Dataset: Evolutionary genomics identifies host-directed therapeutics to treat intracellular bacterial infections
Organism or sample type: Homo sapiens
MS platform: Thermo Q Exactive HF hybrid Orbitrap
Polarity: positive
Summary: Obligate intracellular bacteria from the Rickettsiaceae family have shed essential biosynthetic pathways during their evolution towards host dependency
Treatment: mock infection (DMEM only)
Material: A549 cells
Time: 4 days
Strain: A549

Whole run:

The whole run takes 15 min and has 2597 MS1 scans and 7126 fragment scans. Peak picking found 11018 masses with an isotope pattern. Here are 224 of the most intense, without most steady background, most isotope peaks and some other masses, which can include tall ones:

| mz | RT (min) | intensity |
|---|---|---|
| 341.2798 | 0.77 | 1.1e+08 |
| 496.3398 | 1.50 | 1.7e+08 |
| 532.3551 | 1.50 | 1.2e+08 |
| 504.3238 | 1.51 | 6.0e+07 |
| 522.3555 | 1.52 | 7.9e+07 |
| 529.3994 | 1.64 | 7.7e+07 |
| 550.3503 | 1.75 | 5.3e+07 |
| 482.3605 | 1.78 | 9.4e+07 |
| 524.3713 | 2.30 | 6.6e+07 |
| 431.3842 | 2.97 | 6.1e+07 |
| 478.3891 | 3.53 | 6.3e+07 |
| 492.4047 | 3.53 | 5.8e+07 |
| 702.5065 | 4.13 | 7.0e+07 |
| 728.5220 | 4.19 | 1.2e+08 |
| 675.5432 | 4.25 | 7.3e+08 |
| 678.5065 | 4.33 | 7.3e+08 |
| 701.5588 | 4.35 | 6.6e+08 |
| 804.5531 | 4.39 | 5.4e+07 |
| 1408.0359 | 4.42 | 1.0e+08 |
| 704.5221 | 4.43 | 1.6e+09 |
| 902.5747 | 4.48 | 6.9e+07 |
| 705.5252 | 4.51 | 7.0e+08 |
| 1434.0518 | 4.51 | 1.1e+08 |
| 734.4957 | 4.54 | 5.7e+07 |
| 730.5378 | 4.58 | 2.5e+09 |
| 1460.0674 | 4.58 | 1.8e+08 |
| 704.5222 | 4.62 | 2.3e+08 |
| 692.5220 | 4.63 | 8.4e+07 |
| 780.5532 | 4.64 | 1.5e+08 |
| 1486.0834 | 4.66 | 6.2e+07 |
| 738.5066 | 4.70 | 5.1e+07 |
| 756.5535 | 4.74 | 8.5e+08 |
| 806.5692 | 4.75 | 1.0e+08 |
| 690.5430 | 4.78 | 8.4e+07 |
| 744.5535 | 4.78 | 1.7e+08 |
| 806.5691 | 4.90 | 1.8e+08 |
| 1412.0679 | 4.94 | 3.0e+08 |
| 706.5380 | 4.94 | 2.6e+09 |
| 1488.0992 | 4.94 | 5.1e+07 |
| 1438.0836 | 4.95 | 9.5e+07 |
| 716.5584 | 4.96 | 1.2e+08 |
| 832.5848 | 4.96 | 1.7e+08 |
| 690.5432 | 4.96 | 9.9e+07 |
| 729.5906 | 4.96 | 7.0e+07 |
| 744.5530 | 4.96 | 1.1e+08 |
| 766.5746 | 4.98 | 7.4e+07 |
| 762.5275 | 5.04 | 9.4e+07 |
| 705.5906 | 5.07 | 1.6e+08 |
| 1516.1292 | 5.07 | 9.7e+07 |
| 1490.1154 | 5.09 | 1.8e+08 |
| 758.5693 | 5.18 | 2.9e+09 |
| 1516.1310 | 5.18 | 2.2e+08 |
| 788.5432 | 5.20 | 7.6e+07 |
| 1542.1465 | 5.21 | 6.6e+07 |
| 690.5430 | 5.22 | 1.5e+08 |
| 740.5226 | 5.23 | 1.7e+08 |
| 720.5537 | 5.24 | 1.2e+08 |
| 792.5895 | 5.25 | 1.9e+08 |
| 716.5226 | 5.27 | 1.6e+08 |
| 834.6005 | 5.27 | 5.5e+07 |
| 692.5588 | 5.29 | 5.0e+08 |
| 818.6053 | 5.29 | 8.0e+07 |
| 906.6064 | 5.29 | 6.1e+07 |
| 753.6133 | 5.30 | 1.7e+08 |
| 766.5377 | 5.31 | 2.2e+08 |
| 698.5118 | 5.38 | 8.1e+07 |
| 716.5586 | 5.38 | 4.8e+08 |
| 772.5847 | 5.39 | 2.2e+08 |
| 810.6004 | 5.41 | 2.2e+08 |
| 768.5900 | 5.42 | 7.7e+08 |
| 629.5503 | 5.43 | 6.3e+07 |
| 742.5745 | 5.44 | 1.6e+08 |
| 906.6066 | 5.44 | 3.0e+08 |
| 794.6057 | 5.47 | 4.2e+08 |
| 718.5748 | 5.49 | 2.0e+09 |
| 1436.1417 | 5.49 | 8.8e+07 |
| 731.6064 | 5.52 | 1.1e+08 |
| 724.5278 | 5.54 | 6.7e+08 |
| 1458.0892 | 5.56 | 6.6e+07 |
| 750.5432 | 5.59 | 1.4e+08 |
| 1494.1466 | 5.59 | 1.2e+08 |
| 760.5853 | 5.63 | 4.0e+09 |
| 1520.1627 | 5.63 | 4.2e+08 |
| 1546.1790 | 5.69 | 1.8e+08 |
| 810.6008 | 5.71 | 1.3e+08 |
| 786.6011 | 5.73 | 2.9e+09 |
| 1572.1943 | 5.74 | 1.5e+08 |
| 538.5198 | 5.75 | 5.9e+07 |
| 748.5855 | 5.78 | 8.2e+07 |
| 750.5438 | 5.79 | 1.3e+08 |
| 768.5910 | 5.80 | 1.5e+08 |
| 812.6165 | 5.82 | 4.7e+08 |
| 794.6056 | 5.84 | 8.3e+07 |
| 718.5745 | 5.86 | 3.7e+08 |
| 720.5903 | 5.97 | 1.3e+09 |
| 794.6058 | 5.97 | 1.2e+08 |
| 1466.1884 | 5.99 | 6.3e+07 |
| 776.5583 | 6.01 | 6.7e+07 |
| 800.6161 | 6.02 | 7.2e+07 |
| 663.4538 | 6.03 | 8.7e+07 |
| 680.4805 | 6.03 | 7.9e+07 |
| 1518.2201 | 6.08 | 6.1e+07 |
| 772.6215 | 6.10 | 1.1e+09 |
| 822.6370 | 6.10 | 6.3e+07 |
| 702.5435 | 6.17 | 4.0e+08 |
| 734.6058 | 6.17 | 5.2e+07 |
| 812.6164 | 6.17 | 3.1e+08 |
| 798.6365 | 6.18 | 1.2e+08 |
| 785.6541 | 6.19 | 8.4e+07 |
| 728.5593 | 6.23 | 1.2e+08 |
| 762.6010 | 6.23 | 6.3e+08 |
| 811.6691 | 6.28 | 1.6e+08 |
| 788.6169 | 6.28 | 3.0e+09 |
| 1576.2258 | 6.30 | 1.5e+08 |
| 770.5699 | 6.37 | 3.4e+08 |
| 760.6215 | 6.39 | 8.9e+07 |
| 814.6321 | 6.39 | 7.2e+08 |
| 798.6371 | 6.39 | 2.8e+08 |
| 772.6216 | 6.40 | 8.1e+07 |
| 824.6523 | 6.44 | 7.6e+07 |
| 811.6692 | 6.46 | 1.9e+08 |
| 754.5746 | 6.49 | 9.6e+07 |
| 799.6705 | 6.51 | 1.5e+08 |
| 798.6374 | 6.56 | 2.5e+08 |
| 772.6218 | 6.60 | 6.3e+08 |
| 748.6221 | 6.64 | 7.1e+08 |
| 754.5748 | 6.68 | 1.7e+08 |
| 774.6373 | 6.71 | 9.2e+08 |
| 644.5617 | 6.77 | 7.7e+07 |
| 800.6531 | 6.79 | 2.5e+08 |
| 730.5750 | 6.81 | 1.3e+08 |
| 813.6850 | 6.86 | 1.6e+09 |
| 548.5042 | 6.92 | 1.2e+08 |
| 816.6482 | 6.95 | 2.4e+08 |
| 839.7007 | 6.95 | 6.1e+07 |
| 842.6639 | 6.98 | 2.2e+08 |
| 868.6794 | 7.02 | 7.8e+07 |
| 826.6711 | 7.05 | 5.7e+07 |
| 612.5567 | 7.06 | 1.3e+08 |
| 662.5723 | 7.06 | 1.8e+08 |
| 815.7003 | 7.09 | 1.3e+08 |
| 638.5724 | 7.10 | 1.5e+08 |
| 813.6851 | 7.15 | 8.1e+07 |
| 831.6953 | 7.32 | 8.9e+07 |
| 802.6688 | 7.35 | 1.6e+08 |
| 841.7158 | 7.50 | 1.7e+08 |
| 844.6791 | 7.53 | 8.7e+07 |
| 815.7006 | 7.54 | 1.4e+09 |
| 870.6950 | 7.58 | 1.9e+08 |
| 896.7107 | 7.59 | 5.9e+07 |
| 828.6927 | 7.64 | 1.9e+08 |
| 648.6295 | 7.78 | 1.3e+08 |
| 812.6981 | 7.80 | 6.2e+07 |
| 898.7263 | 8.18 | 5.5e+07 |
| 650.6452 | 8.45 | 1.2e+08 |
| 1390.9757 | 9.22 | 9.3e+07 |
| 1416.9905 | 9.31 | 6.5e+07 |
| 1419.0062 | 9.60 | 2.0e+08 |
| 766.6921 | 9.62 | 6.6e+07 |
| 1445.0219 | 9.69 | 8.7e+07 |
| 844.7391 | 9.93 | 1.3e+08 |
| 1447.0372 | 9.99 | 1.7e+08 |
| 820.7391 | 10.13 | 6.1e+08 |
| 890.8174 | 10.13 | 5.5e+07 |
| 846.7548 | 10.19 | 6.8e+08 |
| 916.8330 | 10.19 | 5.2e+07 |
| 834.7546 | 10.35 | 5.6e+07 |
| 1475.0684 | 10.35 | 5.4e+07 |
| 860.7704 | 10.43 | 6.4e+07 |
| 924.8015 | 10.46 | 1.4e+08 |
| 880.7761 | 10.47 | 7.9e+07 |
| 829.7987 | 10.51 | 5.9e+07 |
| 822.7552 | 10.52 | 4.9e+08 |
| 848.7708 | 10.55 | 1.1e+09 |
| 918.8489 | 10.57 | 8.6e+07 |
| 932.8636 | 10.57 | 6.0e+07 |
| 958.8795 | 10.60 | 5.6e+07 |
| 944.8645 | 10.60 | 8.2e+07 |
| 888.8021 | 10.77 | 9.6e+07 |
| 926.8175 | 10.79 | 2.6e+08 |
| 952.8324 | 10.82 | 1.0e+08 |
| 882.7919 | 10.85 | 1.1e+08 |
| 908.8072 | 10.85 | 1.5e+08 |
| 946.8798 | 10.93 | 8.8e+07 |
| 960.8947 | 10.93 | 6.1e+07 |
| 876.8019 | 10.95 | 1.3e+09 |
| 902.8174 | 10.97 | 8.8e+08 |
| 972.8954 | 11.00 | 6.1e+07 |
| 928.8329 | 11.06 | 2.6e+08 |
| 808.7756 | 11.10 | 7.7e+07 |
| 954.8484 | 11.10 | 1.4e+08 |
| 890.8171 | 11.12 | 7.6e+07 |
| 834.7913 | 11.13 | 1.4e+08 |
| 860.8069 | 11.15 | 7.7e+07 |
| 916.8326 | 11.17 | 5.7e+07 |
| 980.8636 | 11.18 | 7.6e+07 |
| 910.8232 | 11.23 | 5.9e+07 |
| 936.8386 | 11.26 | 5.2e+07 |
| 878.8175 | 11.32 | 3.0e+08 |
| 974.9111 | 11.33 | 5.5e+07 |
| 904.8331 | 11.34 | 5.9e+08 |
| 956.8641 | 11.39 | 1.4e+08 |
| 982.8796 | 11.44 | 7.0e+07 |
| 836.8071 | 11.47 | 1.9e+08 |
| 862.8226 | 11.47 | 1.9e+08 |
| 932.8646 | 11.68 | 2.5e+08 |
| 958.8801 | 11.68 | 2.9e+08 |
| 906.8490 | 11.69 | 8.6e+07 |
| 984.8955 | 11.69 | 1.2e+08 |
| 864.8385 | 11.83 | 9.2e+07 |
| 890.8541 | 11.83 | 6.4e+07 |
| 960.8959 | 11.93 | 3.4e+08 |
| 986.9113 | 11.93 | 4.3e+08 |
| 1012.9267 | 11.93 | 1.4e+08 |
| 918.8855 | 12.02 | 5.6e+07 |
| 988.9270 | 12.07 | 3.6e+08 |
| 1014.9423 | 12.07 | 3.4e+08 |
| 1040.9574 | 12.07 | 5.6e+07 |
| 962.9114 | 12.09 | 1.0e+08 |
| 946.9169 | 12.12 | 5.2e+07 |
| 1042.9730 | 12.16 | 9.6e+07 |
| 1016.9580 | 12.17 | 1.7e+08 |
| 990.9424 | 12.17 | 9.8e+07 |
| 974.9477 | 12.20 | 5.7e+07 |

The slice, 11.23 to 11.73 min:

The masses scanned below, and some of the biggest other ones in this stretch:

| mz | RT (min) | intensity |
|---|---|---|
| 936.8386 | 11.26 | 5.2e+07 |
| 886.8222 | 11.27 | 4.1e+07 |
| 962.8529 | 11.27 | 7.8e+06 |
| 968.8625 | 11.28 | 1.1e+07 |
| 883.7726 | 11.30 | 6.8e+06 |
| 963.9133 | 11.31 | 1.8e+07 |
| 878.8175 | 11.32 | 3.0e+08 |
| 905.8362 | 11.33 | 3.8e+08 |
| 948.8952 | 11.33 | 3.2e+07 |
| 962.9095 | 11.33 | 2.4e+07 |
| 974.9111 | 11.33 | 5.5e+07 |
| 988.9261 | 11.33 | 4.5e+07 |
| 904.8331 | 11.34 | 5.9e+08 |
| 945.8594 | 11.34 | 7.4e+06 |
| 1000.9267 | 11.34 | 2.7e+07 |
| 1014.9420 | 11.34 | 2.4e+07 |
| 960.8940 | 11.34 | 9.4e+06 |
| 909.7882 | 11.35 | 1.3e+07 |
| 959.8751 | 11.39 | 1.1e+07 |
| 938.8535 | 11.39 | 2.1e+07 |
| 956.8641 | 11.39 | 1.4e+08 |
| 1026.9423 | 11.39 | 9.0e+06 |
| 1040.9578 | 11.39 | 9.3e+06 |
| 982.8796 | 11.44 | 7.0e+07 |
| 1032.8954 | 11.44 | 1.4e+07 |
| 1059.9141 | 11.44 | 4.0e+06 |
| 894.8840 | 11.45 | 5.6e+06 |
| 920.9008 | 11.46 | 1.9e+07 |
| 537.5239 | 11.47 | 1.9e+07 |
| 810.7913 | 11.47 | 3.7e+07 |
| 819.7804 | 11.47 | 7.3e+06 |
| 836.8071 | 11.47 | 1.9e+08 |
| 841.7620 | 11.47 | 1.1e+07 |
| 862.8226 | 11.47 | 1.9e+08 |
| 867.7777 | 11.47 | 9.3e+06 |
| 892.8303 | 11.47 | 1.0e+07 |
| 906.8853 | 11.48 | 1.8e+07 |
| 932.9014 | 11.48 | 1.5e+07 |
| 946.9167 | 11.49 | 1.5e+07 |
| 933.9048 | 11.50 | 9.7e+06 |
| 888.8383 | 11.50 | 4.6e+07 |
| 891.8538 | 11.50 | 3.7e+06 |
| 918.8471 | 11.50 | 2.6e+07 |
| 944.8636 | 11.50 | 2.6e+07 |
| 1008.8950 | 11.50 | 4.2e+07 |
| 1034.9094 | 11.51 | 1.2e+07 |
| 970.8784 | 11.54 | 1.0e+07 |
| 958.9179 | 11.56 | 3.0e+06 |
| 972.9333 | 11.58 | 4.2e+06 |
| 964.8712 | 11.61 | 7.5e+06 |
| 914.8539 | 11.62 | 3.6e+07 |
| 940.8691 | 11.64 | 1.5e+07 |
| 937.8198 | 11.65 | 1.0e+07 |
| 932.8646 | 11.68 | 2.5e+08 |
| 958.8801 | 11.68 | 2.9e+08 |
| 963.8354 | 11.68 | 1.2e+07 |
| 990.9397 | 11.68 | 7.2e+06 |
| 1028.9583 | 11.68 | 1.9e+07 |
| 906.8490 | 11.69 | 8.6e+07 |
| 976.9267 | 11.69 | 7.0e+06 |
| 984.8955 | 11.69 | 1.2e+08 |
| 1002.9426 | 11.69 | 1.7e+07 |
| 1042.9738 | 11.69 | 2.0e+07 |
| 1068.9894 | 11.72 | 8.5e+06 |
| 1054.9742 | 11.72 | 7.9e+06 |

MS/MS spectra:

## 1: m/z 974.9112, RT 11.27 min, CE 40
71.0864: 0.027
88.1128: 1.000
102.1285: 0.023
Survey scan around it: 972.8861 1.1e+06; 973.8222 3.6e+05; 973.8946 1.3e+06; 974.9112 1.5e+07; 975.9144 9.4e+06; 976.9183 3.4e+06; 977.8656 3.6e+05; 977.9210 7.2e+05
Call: Ion formula probably C62H120NO6+. Estimated probability 0.82.

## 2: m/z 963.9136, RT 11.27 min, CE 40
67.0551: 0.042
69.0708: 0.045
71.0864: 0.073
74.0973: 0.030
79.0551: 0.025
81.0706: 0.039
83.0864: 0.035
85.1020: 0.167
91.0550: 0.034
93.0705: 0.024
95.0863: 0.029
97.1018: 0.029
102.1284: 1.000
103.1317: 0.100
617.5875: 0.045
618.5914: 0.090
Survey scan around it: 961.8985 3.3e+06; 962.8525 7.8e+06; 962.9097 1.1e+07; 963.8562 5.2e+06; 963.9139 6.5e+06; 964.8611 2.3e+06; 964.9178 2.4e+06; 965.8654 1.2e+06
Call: Ion formula probably C61H120NO6+. The selected precursor is its M+1 isotope peak. Estimated probability 0.83.

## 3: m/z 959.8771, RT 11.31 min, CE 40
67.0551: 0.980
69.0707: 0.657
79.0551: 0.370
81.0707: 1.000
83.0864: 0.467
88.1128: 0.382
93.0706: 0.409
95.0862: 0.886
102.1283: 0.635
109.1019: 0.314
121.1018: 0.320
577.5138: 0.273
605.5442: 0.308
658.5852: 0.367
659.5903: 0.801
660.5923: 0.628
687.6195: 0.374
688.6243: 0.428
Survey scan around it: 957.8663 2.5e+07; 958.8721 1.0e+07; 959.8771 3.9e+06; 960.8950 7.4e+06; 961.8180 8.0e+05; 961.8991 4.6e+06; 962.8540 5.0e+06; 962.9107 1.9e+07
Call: Ion formula probably C60H115N2O6+. This ion alone may not settle the call. Estimated probability 0.79.
Peak formulas, by exact mass:
67.0551 = C5H7+
69.0707 = C5H9+
79.0551 = C6H7+
81.0707 = C6H9+
83.0864 = C6H11+
88.1128 = C5H14N+
93.0706 = C7H9+
95.0862 = C7H11+
102.1283 = C6H16N+
109.1019 = C8H13+
121.1018 = C9H13+
659.5903 = C42H77NO4+•
687.6195 = C44H81NO4+•

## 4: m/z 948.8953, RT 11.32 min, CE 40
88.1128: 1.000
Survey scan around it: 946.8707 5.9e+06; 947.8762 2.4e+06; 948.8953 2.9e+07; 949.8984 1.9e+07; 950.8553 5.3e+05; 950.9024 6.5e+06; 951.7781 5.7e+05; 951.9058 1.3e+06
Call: Ion formula probably C60H118NO6+. Estimated probability 0.89.

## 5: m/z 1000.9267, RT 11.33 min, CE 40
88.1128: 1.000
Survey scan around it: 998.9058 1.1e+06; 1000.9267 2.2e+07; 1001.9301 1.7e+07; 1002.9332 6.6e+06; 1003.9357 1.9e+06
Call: Ion formula probably C64H122NO6+. Estimated probability 0.67.

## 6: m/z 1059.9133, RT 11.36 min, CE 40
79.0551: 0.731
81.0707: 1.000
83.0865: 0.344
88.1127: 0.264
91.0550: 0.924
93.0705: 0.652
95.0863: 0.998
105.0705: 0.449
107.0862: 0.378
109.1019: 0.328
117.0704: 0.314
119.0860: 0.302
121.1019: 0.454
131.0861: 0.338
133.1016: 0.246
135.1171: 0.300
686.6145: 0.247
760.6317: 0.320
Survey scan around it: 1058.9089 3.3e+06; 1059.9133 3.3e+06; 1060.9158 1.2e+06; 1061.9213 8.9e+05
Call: Ion formula probably C69H120NO6+. The selected precursor is its M+1 isotope peak. Estimated probability 0.78.

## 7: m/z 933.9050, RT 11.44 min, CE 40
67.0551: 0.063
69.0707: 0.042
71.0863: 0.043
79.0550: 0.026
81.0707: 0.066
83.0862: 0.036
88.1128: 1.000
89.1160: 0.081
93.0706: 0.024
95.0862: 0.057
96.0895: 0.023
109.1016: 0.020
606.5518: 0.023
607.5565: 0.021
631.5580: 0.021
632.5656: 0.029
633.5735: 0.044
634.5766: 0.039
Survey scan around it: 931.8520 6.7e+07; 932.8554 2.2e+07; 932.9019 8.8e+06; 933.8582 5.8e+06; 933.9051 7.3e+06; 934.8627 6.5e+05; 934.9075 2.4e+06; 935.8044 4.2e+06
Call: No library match. No formula scored well. Fragments with one fitting formula: 95.0862 C7H11+, 88.1128 C5H14N+, 81.0707 C6H9+, 67.0551 C5H7+.

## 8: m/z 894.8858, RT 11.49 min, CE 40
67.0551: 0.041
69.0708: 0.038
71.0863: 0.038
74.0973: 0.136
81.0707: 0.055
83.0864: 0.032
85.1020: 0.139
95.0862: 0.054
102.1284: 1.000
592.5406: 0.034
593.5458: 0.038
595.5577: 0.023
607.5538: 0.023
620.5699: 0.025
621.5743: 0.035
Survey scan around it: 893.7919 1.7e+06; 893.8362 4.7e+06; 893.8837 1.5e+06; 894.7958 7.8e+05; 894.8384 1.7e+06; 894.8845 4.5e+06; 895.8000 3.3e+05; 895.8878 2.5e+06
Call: Ion formula probably C57H116NO5+. Estimated probability 0.53.
Peak formulas, by exact mass:
67.0551 = C5H7+
81.0707 = C6H9+
85.1020 = C6H13+
95.0862 = C7H11+

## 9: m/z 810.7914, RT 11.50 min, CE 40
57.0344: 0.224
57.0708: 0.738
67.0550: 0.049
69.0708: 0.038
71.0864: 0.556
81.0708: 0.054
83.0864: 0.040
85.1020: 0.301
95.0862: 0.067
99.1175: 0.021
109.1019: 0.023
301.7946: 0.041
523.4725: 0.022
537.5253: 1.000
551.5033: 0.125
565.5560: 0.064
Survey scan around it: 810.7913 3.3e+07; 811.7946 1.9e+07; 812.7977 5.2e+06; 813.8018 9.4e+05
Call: Composition C51H104NO5+; not identified further. Estimated probability 0.90. Likely class: Glycerolipids.
Peak formulas, by exact mass:
57.0344 = C3H5O+
57.0708 = C4H9+
67.0550 = C5H7+
71.0864 = C5H11+
81.0708 = C6H9+
85.1020 = C6H13+
95.0862 = C7H11+

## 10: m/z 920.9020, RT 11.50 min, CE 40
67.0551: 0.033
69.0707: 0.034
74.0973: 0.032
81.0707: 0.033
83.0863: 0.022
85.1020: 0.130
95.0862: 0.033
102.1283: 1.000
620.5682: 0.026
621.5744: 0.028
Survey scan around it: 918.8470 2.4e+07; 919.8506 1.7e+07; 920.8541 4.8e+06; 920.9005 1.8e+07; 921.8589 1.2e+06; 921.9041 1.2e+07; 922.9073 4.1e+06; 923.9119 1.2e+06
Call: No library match. No formula scored well. Fragments with one fitting formula: 102.1283 C6H16N+, 85.1020 C6H13+.

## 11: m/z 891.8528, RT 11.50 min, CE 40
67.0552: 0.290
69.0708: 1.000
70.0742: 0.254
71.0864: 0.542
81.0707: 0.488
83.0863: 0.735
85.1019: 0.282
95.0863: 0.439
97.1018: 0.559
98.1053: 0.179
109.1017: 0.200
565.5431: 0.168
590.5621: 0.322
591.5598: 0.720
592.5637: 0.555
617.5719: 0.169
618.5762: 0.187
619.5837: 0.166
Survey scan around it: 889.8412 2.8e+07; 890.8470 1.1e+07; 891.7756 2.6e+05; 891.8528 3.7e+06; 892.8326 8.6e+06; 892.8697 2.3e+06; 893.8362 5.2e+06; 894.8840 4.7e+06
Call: Ion formula probably C56H111N2O5+. This ion alone may not settle the call. Estimated probability 0.70.
Peak formulas, by exact mass:
67.0552 = C5H7+
69.0708 = C5H9+
71.0864 = C5H11+
81.0707 = C6H9+
83.0863 = C6H11+
85.1019 = C6H13+
95.0863 = C7H11+
97.1018 = C7H13+
109.1017 = C8H13+

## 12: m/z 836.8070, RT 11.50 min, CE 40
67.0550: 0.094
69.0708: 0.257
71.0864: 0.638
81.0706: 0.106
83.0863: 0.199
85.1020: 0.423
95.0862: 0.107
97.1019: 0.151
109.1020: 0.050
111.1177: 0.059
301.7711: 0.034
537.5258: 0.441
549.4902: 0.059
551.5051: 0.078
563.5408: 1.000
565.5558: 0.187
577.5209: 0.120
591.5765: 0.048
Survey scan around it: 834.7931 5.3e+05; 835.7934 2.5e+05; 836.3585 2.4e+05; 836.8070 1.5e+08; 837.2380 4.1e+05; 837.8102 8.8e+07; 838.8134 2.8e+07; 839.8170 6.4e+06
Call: Composition C53H106NO5+; not identified further. Estimated probability 1.00. Likely class: Glycerolipids.
Peak formulas, by exact mass:
67.0550 = C5H7+
69.0708 = C5H9+
71.0864 = C5H11+
81.0706 = C6H9+
83.0863 = C6H11+
85.1020 = C6H13+
95.0862 = C7H11+
97.1019 = C7H13+
109.1020 = C8H13+
111.1177 = C8H15+
537.5258 = C35H69O3+
551.5051 = C35H67O4+
591.5765 = C39H75O3+

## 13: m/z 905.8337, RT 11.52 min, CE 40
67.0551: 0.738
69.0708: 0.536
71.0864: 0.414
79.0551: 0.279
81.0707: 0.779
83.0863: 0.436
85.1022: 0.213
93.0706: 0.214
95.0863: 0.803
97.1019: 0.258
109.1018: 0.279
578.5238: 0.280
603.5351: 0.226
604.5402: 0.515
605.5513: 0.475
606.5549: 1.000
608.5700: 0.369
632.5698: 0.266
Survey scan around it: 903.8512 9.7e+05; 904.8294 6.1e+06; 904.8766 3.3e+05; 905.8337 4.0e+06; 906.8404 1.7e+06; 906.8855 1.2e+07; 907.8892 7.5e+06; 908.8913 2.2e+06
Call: Composition C57H110NO6+; not identified further. Estimated probability 0.98. Likely class: Glycerolipids. The selected precursor is its M+1 isotope peak.

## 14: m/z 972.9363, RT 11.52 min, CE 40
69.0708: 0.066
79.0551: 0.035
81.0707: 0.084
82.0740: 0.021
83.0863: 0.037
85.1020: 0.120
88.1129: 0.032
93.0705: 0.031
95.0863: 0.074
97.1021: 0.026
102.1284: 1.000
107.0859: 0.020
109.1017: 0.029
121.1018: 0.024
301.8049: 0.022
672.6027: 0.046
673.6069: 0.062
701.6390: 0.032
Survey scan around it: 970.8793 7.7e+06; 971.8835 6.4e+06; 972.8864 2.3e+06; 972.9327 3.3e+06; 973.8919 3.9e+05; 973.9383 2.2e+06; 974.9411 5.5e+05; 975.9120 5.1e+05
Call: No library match. No formula scored well. Fragments with one fitting formula: 102.1284 C6H16N+, 95.0863 C7H11+, 85.1020 C6H13+, 81.0707 C6H9+, 69.0708 C5H9+.

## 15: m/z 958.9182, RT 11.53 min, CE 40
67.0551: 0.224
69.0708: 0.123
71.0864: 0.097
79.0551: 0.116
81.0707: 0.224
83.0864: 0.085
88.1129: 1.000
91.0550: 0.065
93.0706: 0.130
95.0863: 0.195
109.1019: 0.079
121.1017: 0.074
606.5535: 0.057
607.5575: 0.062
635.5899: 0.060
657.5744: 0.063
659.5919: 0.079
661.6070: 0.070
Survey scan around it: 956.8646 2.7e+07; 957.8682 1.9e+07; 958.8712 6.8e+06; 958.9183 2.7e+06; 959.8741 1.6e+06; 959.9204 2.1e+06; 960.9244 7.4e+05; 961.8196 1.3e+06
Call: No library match. No formula scored well. Fragments with one fitting formula: 121.1017 C9H13+, 109.1019 C8H13+, 95.0863 C7H11+, 93.0706 C7H9+, 91.0550 C7H7+, 88.1129 C5H14N+, 83.0864 C6H11+, 81.0707 C6H9+, 79.0551 C6H7+, 71.0864 C5H11+, 69.0708 C5H9+, 67.0551 C5H7+. The spectrum may be mixed.

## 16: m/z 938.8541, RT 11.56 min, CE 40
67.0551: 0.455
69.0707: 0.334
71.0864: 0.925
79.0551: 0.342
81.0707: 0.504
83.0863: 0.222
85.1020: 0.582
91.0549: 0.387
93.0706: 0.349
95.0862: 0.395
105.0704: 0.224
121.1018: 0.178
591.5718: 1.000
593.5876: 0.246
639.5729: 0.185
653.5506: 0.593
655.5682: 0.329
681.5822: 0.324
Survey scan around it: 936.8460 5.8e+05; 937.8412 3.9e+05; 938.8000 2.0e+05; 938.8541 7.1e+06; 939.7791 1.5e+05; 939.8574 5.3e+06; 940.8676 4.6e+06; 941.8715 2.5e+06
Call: Ion formula probably C61H112NO5+. Estimated probability 0.72.
Peak formulas, by exact mass:
67.0551 = C5H7+
69.0707 = C5H9+
71.0864 = C5H11+
79.0551 = C6H7+
81.0707 = C6H9+
83.0863 = C6H11+
85.1020 = C6H13+
91.0549 = C7H7+
93.0706 = C7H9+
95.0862 = C7H11+
105.0704 = C8H9+
121.1018 = C9H13+
639.5729 = C43H75O3+
655.5682 = C43H75O4+

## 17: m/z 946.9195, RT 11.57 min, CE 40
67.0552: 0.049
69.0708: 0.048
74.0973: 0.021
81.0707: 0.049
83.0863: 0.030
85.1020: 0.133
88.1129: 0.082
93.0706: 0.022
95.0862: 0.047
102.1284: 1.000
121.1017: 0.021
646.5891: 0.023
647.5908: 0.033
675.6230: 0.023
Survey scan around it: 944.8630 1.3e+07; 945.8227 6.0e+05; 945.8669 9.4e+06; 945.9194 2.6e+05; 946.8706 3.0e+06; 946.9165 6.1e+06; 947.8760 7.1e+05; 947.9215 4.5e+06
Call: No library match. No formula scored well. Fragments with one fitting formula: 102.1284 C6H16N+, 88.1129 C5H14N+, 85.1020 C6H13+.

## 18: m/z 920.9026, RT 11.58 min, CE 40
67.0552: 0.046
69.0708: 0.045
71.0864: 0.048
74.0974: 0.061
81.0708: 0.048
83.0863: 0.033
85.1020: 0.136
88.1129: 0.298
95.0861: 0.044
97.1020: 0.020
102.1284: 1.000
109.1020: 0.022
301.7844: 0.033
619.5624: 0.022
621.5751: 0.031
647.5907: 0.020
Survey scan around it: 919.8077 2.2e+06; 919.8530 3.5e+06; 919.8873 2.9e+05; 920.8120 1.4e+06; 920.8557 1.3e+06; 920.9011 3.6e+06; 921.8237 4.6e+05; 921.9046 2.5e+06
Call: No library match. No formula scored well. Fragments with one fitting formula: 102.1284 C6H16N+, 88.1129 C5H14N+, 85.1020 C6H13+, 74.0974 C4H12N+.

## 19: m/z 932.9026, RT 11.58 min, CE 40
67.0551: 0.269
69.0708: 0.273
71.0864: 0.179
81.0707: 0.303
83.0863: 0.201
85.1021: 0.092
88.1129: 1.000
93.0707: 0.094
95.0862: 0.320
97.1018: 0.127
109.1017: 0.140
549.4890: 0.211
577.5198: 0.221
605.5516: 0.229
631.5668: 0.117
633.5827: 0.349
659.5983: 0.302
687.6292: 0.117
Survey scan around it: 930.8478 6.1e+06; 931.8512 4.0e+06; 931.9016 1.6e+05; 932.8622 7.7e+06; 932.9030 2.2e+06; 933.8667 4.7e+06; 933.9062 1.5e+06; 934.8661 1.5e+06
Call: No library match. No formula scored well. Fragments with one fitting formula: 109.1017 C8H13+, 97.1018 C7H13+, 95.0862 C7H11+, 93.0707 C7H9+, 88.1129 C5H14N+, 85.1021 C6H13+, 83.0863 C6H11+, 81.0707 C6H9+, 71.0864 C5H11+, 69.0708 C5H9+, 67.0551 C5H7+. The spectrum may be mixed.

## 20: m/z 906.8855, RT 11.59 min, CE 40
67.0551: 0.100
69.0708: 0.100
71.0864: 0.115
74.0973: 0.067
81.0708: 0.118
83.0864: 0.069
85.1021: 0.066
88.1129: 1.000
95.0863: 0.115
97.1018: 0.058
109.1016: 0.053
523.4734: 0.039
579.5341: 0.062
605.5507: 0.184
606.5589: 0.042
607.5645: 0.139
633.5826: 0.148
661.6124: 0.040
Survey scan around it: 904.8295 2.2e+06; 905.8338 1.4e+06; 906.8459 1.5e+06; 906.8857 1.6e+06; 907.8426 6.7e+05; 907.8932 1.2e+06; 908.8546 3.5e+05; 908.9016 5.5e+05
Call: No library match. No formula scored well. Fragments with one fitting formula: 109.1016 C8H13+, 97.1018 C7H13+, 95.0863 C7H11+, 88.1129 C5H14N+, 85.1021 C6H13+, 83.0864 C6H11+, 81.0708 C6H9+, 74.0973 C4H12N+, 71.0864 C5H11+, 69.0708 C5H9+, 67.0551 C5H7+.

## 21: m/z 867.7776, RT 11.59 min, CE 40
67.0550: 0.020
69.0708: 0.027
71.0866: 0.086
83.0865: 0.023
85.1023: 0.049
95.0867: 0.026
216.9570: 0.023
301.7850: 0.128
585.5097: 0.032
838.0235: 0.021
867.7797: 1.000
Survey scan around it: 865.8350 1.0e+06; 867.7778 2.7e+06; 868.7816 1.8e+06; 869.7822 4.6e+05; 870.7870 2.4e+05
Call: Ion formula probably C55H104NaO5+. This scan alone may not settle the call. Estimated probability 0.81.
Peak formulas, by exact mass:
67.0550 = C5H7+
69.0708 = C5H9+
71.0866 = C5H11+
83.0865 = C6H11+
85.1023 = C6H13+
95.0867 = C7H11+
867.7797 = precursor

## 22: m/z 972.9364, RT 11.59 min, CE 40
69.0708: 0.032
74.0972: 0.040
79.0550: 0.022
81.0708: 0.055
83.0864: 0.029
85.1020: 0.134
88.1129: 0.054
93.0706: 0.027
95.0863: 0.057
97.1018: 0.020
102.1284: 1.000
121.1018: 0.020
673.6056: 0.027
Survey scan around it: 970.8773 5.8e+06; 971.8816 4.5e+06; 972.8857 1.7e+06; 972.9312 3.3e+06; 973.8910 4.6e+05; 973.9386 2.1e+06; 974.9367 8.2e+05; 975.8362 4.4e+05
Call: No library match. No formula scored well. Fragments with one fitting formula: 102.1284 C6H16N+, 95.0863 C7H11+, 88.1129 C5H14N+, 85.1020 C6H13+, 81.0708 C6H9+.

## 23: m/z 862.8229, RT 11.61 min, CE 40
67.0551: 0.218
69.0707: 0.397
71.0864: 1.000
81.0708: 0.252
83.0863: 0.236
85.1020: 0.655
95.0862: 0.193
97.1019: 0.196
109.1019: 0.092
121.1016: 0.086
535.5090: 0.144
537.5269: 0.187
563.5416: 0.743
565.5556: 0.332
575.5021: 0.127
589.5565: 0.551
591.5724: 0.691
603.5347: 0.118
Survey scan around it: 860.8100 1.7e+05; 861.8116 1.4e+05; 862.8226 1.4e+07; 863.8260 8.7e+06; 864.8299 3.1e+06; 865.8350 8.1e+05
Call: Ion formula probably C55H108NO5+.
Peak formulas, by exact mass:
67.0551 = C5H7+
69.0707 = C5H9+
71.0864 = C5H11+
81.0708 = C6H9+
83.0863 = C6H11+
85.1020 = C6H13+
95.0862 = C7H11+
97.1019 = C7H13+
109.1019 = C8H13+
121.1016 = C9H13+
537.5269 = C35H69O3+
563.5416 = C37H71O3+

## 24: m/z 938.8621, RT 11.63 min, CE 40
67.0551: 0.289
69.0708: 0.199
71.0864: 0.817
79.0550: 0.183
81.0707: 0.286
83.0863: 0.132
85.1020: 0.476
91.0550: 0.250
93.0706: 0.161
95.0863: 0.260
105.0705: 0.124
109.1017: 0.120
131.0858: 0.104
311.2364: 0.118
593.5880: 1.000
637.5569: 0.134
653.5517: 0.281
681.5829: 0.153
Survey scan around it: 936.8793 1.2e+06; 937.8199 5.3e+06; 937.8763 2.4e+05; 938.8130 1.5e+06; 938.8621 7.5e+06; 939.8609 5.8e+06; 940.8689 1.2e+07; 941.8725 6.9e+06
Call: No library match. No formula scored well. Fragments with one fitting formula: 131.0858 C10H11+, 109.1017 C8H13+, 105.0705 C8H9+, 95.0863 C7H11+, 93.0706 C7H9+, 91.0550 C7H7+, 85.1020 C6H13+, 83.0863 C6H11+, 81.0707 C6H9+, 79.0550 C6H7+, 71.0864 C5H11+, 69.0708 C5H9+, 67.0551 C5H7+. Commonly read as 91.0550 (benzyl or tropylium), though other structures fit.

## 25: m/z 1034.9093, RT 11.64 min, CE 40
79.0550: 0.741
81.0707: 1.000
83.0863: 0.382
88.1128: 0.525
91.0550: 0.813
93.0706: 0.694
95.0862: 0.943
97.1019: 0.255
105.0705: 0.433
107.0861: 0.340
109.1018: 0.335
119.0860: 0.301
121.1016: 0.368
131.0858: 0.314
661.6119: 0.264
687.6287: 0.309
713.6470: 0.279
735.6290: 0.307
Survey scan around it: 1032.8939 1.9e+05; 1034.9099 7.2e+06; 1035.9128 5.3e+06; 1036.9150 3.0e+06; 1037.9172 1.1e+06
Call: Ion formula probably C67H120NO6+. Estimated probability 0.80.
Peak formulas, by exact mass:
79.0550 = C6H7+
81.0707 = C6H9+
83.0863 = C6H11+
91.0550 = C7H7+
93.0706 = C7H9+
95.0862 = C7H11+
97.1019 = C7H13+
105.0705 = C8H9+
107.0861 = C8H11+
109.1018 = C8H13+
119.0860 = C9H11+
121.1016 = C9H13+
131.0858 = C10H11+
713.6470 = C47H85O4+

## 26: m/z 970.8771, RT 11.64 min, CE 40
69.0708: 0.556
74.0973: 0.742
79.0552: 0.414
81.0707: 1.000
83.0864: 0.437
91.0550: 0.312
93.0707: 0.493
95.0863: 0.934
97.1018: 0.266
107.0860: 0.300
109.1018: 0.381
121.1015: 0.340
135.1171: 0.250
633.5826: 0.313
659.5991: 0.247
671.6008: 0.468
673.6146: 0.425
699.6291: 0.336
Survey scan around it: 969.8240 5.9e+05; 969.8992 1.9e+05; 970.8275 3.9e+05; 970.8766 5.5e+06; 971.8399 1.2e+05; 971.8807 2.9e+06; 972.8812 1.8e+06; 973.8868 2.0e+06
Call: Ion formula probably C62H116NO6+. Estimated probability 0.81.
Peak formulas, by exact mass:
69.0708 = C5H9+
79.0552 = C6H7+
81.0707 = C6H9+
83.0864 = C6H11+
91.0550 = C7H7+
93.0707 = C7H9+
95.0863 = C7H11+
97.1018 = C7H13+
107.0860 = C8H11+
109.1018 = C8H13+
121.1015 = C9H13+
135.1171 = C10H15+
659.5991 = C43H79O4+
671.6008 = C44H79O4+

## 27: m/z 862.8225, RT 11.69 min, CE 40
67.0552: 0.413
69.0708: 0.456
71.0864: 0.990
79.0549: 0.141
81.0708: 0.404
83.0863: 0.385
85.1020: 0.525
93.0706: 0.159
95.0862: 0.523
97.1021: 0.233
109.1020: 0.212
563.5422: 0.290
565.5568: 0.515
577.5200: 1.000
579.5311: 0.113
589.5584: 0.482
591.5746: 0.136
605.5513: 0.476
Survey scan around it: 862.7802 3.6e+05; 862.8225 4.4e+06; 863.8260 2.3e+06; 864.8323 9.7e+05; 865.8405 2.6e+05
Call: Composition C55H108NO5+; not identified further. Estimated probability 0.96. Likely class: Glycerolipids.
Peak formulas, by exact mass:
67.0552 = C5H7+
69.0708 = C5H9+
71.0864 = C5H11+
79.0549 = C6H7+
81.0708 = C6H9+
83.0863 = C6H11+
85.1020 = C6H13+
93.0706 = C7H9+
95.0862 = C7H11+
97.1021 = C7H13+
109.1020 = C8H13+
563.5422 = C37H71O3+
589.5584 = C39H73O3+
591.5746 = C39H75O3+

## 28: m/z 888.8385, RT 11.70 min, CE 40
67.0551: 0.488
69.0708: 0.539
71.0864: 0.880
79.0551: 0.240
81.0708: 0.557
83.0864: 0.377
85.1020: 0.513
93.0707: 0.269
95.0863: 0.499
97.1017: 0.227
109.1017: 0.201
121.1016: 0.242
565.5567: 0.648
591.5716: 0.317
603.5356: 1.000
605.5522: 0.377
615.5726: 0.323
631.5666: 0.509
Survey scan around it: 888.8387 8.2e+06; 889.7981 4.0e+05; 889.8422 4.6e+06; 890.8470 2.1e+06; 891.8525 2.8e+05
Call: Ion formula probably C57H110NO5+. Estimated probability 0.71.
Peak formulas, by exact mass:
67.0551 = C5H7+
69.0708 = C5H9+
71.0864 = C5H11+
79.0551 = C6H7+
81.0708 = C6H9+
83.0864 = C6H11+
85.1020 = C6H13+
93.0707 = C7H9+
95.0863 = C7H11+
97.1017 = C7H13+
109.1017 = C8H13+
121.1016 = C9H13+
605.5522 = C39H73O4+

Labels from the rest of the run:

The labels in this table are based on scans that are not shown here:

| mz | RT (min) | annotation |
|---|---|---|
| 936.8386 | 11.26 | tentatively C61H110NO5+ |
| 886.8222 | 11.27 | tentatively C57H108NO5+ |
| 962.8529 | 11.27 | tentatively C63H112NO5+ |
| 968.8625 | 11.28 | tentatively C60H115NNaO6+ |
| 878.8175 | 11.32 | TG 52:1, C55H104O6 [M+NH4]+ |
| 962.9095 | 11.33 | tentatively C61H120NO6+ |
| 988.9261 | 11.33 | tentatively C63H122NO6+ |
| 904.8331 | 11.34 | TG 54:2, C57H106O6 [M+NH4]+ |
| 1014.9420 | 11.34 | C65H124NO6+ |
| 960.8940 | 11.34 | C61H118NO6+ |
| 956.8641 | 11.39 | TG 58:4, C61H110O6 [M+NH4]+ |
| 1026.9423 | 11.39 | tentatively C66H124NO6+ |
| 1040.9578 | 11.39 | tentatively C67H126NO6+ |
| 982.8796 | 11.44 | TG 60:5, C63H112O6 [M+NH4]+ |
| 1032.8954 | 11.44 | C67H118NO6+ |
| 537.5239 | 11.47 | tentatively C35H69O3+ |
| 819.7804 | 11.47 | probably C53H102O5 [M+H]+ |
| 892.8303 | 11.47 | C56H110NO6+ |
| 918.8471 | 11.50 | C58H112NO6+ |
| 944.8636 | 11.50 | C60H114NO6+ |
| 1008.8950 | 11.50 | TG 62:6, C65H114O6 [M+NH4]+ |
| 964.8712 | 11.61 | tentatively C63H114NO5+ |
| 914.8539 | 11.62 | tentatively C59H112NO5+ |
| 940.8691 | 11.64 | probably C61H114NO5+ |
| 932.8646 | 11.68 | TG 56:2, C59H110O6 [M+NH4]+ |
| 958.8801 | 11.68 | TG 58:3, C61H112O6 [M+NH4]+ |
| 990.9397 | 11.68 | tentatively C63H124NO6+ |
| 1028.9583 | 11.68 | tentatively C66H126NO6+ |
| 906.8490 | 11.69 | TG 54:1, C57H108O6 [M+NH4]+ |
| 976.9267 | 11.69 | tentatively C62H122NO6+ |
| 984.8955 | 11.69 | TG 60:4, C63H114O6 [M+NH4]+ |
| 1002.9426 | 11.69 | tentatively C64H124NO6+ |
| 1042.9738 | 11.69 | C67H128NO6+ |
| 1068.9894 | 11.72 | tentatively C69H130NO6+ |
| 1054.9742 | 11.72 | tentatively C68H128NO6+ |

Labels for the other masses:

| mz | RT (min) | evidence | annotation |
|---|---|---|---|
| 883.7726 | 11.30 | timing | probably [M+Na]+ of the molecule that gives 878.8175 (TG 52:1) |
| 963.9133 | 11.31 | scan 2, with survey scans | probably an isotope peak of 962.9095 |
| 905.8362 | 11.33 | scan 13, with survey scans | probably an isotope peak of 904.8331 |
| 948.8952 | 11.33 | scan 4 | tentatively C60H118NO6+ |
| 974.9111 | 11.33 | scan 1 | tentatively C62H120NO6+ |
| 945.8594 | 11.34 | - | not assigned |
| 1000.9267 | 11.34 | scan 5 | tentatively C64H122NO6+ |
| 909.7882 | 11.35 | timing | probably [M+Na]+ of the molecule that gives 904.8331 (TG 54:2) |
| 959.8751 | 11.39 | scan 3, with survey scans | probably an isotope peak of 956.8641, and not the ion that its scan alone suggests |
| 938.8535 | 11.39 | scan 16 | tentatively C61H112NO5+ |
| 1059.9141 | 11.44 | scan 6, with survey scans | probably an isotope peak of 1058.9105 |
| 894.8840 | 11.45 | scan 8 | tentatively C57H116NO5+ |
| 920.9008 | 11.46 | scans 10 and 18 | not assigned |
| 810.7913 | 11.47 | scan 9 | C51H104NO5+ |
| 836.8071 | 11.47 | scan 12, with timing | probably [M+NH4]+ of the molecule that gives 819.7804 (C53H102O5) |
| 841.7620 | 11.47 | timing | probably [M+Na]+ of the molecule that gives 819.7804 (C53H102O5) |
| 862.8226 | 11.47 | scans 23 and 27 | tentatively C55H108NO5+ |
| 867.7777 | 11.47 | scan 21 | tentatively C55H104NaO5+ |
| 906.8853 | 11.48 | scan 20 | not assigned |
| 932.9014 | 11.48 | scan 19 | not assigned |
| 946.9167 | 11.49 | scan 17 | not assigned |
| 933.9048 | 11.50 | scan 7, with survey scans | probably an isotope peak of 932.9014 |
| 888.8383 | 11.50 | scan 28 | tentatively C57H110NO5+ |
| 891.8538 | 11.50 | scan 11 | tentatively C56H111N2O5+ |
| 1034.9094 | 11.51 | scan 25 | tentatively C67H120NO6+ |
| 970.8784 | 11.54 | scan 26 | tentatively C62H116NO6+ |
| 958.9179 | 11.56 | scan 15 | not assigned |
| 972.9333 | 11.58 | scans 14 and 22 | not assigned |
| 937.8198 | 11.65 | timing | probably [M+Na]+ of the molecule that gives 932.8646 (TG 56:2) |
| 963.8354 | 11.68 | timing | probably [M+Na]+ of the molecule that gives 958.8801 (TG 58:3) |

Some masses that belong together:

- At 11.32 min, 2 masses probably come from one molecule, TG 52:1 (C55H104O6): 878.8175 [M+NH4]+ and 883.7726 [M+Na]+.
- At 11.34 min, 2 masses probably come from one molecule, TG 54:2 (C57H106O6): 904.8331 [M+NH4]+ and 909.7882 [M+Na]+.
- At 11.47 min, 3 masses probably come from one molecule, C53H102O5: 819.7804 [M+H]+, 841.7620 [M+Na]+ and 836.8071 [M+NH4]+.
- At 11.68 min, 2 masses probably come from one molecule, TG 58:3 (C61H112O6): 958.8801 [M+NH4]+ and 963.8354 [M+Na]+.
- At 11.68 min, 2 masses probably come from one molecule, TG 56:2 (C59H110O6): 932.8646 [M+NH4]+ and 937.8198 [M+Na]+.